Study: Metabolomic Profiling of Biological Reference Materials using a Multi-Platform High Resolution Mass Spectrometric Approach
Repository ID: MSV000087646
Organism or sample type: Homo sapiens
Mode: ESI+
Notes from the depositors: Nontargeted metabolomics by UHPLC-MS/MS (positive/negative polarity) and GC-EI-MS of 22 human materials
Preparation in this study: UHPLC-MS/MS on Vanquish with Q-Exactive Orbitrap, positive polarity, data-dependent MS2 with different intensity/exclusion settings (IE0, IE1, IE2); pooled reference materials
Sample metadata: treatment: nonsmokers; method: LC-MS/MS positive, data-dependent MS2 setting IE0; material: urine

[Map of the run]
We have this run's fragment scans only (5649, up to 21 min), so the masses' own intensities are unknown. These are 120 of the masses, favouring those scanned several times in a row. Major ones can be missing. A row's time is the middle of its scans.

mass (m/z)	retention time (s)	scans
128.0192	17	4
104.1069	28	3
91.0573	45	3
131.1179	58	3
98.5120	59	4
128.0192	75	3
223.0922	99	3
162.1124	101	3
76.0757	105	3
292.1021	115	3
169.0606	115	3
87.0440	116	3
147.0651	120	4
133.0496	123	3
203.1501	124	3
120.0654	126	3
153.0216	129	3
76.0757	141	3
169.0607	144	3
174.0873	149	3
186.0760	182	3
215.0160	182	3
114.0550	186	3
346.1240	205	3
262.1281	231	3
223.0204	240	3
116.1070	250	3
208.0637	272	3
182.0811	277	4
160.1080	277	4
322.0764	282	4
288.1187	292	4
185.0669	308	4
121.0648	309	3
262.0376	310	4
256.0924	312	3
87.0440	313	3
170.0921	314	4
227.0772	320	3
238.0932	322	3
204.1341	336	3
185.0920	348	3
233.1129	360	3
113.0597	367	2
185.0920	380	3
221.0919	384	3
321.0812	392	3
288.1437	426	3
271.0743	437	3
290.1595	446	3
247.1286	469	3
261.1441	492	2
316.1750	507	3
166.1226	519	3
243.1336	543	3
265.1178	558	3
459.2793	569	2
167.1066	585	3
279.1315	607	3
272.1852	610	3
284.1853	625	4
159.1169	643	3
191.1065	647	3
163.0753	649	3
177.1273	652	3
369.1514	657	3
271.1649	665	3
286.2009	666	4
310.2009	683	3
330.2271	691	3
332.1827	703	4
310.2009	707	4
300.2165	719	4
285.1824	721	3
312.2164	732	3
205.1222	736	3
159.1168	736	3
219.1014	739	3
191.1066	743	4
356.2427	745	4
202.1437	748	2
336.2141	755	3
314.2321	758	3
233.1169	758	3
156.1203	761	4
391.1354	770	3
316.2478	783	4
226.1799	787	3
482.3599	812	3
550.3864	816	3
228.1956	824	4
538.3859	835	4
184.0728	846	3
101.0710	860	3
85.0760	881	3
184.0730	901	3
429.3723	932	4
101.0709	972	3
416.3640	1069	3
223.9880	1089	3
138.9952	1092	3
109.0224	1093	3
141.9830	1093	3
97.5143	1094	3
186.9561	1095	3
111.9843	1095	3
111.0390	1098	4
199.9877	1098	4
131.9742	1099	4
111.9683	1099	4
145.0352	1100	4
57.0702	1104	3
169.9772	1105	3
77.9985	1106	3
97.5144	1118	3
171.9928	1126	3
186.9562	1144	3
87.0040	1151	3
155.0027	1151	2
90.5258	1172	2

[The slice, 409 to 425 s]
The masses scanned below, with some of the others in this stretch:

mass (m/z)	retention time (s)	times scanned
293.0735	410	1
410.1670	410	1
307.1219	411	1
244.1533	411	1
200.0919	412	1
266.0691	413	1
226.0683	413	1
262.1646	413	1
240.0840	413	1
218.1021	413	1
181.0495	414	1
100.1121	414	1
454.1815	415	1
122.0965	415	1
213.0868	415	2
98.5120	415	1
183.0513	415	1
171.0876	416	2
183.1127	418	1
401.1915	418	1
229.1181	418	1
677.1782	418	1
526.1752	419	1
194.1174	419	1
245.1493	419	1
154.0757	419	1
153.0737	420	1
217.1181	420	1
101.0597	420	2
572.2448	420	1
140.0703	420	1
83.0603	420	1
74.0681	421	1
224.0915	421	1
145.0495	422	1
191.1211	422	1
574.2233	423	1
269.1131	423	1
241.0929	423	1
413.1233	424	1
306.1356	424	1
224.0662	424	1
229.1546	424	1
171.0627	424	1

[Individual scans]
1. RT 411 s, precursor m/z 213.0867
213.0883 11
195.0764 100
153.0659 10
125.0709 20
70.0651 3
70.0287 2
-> Tentatively O=C(O)CC1NC(=O)C2CCCN2C1=O or a related isomer (C9H12N2O4, [M+H]+). (p = 0.57). Class: Carboxylic acids and derivatives.
Peak formulas, by exact mass:
  125.0709: C6H9N2O+ (C3H4O3 lost)
  153.0659: C7H9N2O2+ (C2H4O2 lost)
  195.0764: C9H11N2O3+ (H2O lost)
  213.0883: precursor

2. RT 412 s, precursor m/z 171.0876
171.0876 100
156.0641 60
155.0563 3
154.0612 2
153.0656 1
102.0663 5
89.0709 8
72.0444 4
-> The ion is C6H11N4O2+. (p = 1.00).
Peak formulas, by exact mass:
  72.0444: C3H6NO+ (C3H5N3O lost)
  89.0709: C3H9N2O+ (C3H2N2O lost)
  102.0663: C3H8N3O+ (C3H3NO lost)
  155.0563: C5H7N4O2+ (CH4 lost)
  156.0641: C5H8N4O2+•
  171.0876: precursor

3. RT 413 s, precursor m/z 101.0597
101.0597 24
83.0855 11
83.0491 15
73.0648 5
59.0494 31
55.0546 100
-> C5H9O2+; most likely C5H8O2 as [M+H]+. No structure assigned. (p = 0.96). Class: Lactones.
Peak formulas, by exact mass:
  55.0546: C4H7+ (CH2O2 lost)
  59.0494: C3H7O+ (C2H2O lost)
  73.0648: C4H9O+ (CO lost)
  83.0491: C5H7O+ (H2O lost)
  101.0597: precursor
Ranked candidates for C5H8O2 [M+H]+:
  5-valerolactone, O=C1CCCCO1 0.24
  pent-2-enoic acid, CCC=CC(=O)O 0.09
  4-ethyloxetan-2-one, CCC1CC(=O)O1 0.05
  something else 0.62

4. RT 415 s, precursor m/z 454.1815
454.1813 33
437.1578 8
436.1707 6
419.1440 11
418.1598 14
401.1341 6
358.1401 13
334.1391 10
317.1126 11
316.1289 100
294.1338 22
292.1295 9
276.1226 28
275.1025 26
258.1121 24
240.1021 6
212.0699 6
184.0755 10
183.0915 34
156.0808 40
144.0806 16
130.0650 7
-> C20H28N3O9+; most likely C20H27N3O9 as [M+H]+. No structure assigned. (p = 0.98).
Peak formulas, by exact mass:
  130.0650: C9H8N+
  144.0806: C10H10N+
  156.0808: C11H10N+
  183.0915: C12H11N2+
  184.0755: C12H10NO+
  212.0699: C13H10NO2+
  240.1021: C15H14NO2+
  258.1121: C15H16NO3+ (C5H12N2O6 lost)
  275.1025: C14H15N2O4+ (C6H13NO5 lost)
  276.1226: C15H18NO4+ (C5H10N2O5 lost)
  292.1295: C14H18N3O4+ (C6H10O5 lost)
  294.1338: C15H20NO5+ (C5H8N2O4 lost)
  316.1289: C16H18N3O4+ (C4H10O5 lost)
  317.1126: C16H17N2O5+ (C4H11NO4 lost)
  334.1391: C16H20N3O5+ (C4H8O4 lost)
  358.1401: C18H20N3O5+
  401.1341: C20H21N2O7+ (2 H2O + NH3 lost)
  418.1598: C20H24N3O7+ (2 H2O lost)
  419.1440: C20H23N2O8+ (H2O + NH3 lost)
  436.1707: C20H26N3O8+ (H2O lost)
  454.1813: precursor

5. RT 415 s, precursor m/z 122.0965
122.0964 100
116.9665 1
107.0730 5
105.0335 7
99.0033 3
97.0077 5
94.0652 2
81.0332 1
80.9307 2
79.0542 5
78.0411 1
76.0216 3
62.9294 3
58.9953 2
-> C8H12N+; most likely C8H11N as [M+H]+. No structure assigned.

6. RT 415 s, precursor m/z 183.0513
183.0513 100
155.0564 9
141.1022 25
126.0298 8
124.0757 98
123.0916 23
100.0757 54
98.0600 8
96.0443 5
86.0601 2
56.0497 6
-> Ion formula probably C6H7N4O3+. This spectrum alone may not be enough to confirm it. Some main peaks are unassigned, so the spectrum may be mixed.

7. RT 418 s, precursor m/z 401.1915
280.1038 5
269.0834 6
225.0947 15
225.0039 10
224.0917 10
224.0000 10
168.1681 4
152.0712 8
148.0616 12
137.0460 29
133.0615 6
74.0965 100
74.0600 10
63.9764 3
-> By mass alone: 148.0616 C6H6N5+, 137.0460 C5H5N4O+, 74.0965 C4H12N+, 74.0600 C3H8NO+. No formula scored well. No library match.

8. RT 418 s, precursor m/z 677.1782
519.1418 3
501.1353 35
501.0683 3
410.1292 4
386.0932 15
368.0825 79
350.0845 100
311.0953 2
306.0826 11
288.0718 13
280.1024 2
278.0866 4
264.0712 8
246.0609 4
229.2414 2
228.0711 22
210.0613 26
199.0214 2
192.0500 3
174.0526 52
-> Ion formula probably C28H34N2NaO16+. (p = 0.70).
Peak formulas, by exact mass:
  174.0526: C8H9NNaO2+
  210.0613: C6H12NO7+
  228.0711: C6H14NO8+
  246.0609: C9H12NO7+
  264.0712: C9H14NO8+
  288.0718: C11H14NO8+
  306.0826: C11H16NO9+
  350.0845: C14H17NNaO8+
  368.0825: C12H18NO12+
  386.0932: C12H20NO13+
  410.1292: C15H24NO12+

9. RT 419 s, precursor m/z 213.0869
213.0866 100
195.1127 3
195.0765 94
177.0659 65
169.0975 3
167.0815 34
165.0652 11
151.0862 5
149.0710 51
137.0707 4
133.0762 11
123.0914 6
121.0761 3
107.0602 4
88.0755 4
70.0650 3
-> C9H13N2O4+; most likely C9H12N2O4 as [M+H]+. No structure assigned. (p = 0.85).
Peak formulas, by exact mass:
  107.0602: C6H7N2+ (C3H6O4 lost)
  123.0914: C7H11N2+ (C2H2O4 lost)
  133.0762: C8H9N2+ (CH4O4 lost)
  149.0710: C8H9N2O+ (CH2O2 + H2O lost)
  151.0862: C8H11N2O+ (CH2O3 lost)
  165.0652: C8H9N2O2+ (CH4O2 lost)
  167.0815: C8H11N2O2+ (CH2O2 lost)
  177.0659: C9H9N2O2+ (2 H2O lost)
  195.0765: C9H11N2O3+ (H2O lost)
  213.0866: precursor

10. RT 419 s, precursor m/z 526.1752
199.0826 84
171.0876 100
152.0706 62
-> Ion formula probably C19H29N5NaO11+. This ion alone may not settle the call. (p = 0.54).
Peak formulas, by exact mass:
  152.0706: C8H10NO2+
  171.0876: C6H11N4O2+
  199.0826: C7H11N4O3+

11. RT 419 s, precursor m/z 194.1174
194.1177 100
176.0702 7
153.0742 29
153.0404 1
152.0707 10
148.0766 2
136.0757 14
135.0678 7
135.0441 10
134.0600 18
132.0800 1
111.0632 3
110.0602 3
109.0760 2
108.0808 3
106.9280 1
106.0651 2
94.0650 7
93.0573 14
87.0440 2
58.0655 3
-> C11H16NO2+; most likely C11H15NO2 as [M+H]+. No structure assigned. (p = 0.92).
Peak formulas, by exact mass:
  58.0655: C3H8N+ (C8H8O2 lost)
  87.0440: C4H7O2+ (C7H9N lost)
  93.0573: C6H7N+•
  94.0650: C6H8N+ (C5H8O2 lost)
  106.0651: C7H8N+ (C4H8O2 lost)
  108.0808: C7H10N+ (C4H6O2 lost)
  110.0602: C6H8NO+ (C5H8O lost)
  134.0600: C8H8NO+ (C3H8O lost)
  135.0441: C8H7O2+ (C3H9N lost)
  135.0678: C8H9NO+•
  136.0757: C8H10NO+ (C3H6O lost)
  148.0766: C9H10NO+ (C2H6O lost)
  152.0707: C8H10NO2+ (C3H6 lost)
  194.1177: precursor

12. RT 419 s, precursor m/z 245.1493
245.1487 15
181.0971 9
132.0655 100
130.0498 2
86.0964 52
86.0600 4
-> The ion is C11H21N2O4+. (p = 1.00). Class: Carboxylic acids and derivatives.
Peak formulas, by exact mass:
  86.0964: C5H12N+ (C6H9NO4 lost)
  132.0655: C5H10NO3+ (C6H11NO lost)
  181.0971: C9H13N2O2+
  245.1487: precursor

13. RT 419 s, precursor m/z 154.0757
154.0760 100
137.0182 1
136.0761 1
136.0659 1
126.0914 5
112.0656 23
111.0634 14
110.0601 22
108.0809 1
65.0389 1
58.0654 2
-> Mass differences fit C2H2O to 112.0656. By mass alone: 110.0601 C6H8NO+, 58.0654 C3H8N+. No formula scored well. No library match.

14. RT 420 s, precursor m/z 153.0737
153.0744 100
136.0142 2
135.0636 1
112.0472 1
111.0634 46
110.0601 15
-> The ion is C8H10NO2+. The selected precursor is its M+1 isotope peak.

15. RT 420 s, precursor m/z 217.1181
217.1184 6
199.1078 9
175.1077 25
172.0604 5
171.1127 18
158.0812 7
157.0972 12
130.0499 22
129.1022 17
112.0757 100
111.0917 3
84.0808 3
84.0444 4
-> [M+H]+ of C9H16N2O4; best candidate, uncertain: N-acetyltheanine, CCNC(=O)CCC(NC(C)=O)C(=O)O. (p = 0.52). Class: Carboxylic acids and derivatives.
Peak formulas, by exact mass:
  112.0757: C6H10NO+ (C3H7NO3 lost)
  129.1022: C6H13N2O+ (C3H4O3 lost)
  130.0499: C5H8NO3+ (C4H9NO lost)
  157.0972: C7H13N2O2+ (C2H4O2 lost)
  158.0812: C7H12NO3+ (C2H5NO lost)
  171.1127: C8H15N2O2+ (CH2O2 lost)
  172.0604: C7H10NO4+ (C2H7N lost)
  175.1077: C7H15N2O3+ (C2H2O lost)
  199.1078: C9H15N2O3+ (H2O lost)
  217.1184: precursor
Ranked candidates for C9H16N2O4 [M+H]+:
  N-acetyltheanine, CCNC(=O)CCC(NC(C)=O)C(=O)O 0.52
  something else 0.48

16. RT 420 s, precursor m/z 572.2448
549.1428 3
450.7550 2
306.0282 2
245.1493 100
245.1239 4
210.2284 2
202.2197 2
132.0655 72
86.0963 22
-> By mass alone: 132.0655 C5H10NO3+, 86.0963 C5H12N+. Possible markers: 86.0963 (leucine or isoleucine immonium). No formula scored well. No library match.

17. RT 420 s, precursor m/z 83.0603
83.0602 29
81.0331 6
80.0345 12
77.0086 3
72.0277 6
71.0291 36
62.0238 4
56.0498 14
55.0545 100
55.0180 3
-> C4H7N2+; most likely C4H6N2 as [M+H]+. No structure assigned.

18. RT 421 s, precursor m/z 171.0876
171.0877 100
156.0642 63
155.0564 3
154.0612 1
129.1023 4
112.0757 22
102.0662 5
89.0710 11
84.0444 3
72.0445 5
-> The ion is C6H11N4O2+. (p = 1.00).
Peak formulas, by exact mass:
  72.0445: C3H6NO+ (C3H5N3O lost)
  84.0444: C4H6NO+ (C2H5N3O lost)
  89.0710: C3H9N2O+ (C3H2N2O lost)
  102.0662: C3H8N3O+ (C3H3NO lost)
  155.0564: C5H7N4O2+ (CH4 lost)
  156.0642: C5H8N4O2+•
  171.0877: precursor

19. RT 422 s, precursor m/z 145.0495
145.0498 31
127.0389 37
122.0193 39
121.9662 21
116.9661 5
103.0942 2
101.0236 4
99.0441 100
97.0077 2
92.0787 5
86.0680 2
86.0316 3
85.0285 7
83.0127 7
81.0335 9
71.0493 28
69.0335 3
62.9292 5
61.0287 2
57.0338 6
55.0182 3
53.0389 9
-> The ion is C6H9O4+. (p = 1.00).
Peak formulas, by exact mass:
  53.0389: C4H5+ (C2H4O4 lost)
  57.0338: C3H5O+ (C3H4O3 lost)
  71.0493: C4H7O+ (C2H2O3 lost)
  81.0335: C5H5O+ (CH2O2 + H2O lost)
  83.0127: C4H3O2+ (C2H6O2 lost)
  85.0285: C4H5O2+ (C2H4O2 lost)
  99.0441: C5H7O2+ (CH2O2 lost)
  101.0236: C4H5O3+ (C2H4O lost)
  127.0389: C6H7O3+ (H2O lost)
  145.0498: precursor

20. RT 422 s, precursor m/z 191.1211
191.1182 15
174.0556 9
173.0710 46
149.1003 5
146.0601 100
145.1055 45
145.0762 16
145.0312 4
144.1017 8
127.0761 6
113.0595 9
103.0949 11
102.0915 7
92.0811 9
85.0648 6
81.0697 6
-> By mass alone: 102.0915 C5H12NO+, 85.0648 C5H9O+. No formula scored well. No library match.

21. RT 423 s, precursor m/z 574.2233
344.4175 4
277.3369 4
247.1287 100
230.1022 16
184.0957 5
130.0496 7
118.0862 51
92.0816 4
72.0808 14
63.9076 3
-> Ion formula probably C23H33N7NaO9+. This ion alone may not settle the call. (p = 0.81).
Peak formulas, by exact mass:
  72.0808: C4H10N+
  118.0862: C5H12NO2+
  130.0496: C5H8NO3+
  230.1022: C10H16NO5+

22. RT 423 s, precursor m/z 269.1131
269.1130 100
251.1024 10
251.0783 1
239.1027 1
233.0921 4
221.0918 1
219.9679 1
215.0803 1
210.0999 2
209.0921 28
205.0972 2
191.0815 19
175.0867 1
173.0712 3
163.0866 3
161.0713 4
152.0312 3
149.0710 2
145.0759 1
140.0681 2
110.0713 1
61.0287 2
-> C12H17N2O5+; most likely C12H16N2O5 as [M+H]+. No structure assigned. (p = 0.82).
Peak formulas, by exact mass:
  61.0287: C2H5O2+
  145.0759: C9H9N2+ (C3H8O5 lost)
  149.0710: C8H9N2O+ (C4H8O4 lost)
  161.0713: C9H9N2O+ (C3H8O4 lost)
  163.0866: C9H11N2O+ (C3H6O4 lost)
  173.0712: C10H9N2O+
  175.0867: C10H11N2O+ (C2H6O4 lost)
  191.0815: C10H11N2O2+ (C2H6O3 lost)
  205.0972: C11H13N2O2+ (CH2O2 + H2O lost)
  209.0921: C10H13N2O3+ (C2H4O2 lost)
  221.0918: C11H13N2O3+ (CH4O2 lost)
  233.0921: C12H13N2O3+ (2 H2O lost)
  251.1024: C12H15N2O4+ (H2O lost)
  269.1130: precursor
Ranked candidates for C12H16N2O5 [M+H]+:
  OCC1Cc2nc3c(nc2CO1)COC(CO)C3O (in silico) 0.06
  OCC1Cc2nc3c(nc2CO1)C(O)C(CO)OC3 (in silico) 0.04
  something else 0.90

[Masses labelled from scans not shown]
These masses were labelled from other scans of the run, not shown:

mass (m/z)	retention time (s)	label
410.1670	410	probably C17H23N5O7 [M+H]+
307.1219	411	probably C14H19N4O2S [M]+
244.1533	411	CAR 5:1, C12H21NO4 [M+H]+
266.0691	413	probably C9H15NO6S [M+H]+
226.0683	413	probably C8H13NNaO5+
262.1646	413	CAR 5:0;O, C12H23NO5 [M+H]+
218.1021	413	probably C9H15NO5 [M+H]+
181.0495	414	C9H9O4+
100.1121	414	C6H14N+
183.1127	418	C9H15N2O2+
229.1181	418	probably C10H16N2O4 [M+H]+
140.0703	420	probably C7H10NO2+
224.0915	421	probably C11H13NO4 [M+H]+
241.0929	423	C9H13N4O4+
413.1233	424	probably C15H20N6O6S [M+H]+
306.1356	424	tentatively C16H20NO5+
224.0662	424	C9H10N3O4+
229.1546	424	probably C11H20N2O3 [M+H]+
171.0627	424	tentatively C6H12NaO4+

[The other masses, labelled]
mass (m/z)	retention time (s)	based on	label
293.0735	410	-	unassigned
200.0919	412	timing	probably [M+H-H2O]+ of the molecule that gives 218.1021 (C9H15NO5)
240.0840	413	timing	probably [M+Na]+ of the molecule that gives 218.1021 (C9H15NO5)
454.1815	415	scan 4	probably C20H27N3O9 [M+H]+
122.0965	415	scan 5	probably C8H11N [M+H]+
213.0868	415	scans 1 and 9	tentatively O=C(O)CC1NC(=O)C2CCCN2C1=O or an isomer, C9H12N2O4 [M+H]+
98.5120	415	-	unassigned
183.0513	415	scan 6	tentatively C6H7N4O3+ (the spectrum may be mixed)
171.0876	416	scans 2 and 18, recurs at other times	C6H11N4O2+ (perhaps background, or a peak's tail)
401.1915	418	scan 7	unassigned
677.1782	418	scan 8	tentatively C28H34N2NaO16+
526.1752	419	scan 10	tentatively C19H29N5NaO11+
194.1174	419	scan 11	probably C11H15NO2 [M+H]+
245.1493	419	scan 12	C11H21N2O4+
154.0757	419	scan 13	unassigned
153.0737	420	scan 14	perhaps an isotope peak of C8H10NO2+
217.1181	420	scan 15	tentatively N-acetyltheanine, C9H16N2O4 [M+H]+
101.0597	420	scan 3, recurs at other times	probably C5H8O2 [M+H]+ (perhaps background, or a peak's tail)
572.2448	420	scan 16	unassigned
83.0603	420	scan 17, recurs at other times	probably C4H6N2 [M+H]+ (perhaps background, or a peak's tail)
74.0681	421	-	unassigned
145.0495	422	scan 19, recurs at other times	C6H9O4+ (perhaps background, or a peak's tail)
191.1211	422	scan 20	unassigned
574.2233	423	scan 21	tentatively C23H33N7NaO9+
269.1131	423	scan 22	probably C12H16N2O5 [M+H]+

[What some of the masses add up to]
- At 413 s, 3 masses probably come from one molecule, C9H15NO5: 218.1021 [M+H]+, 240.0840 [M+Na]+ and 200.0919 [M+H-H2O]+.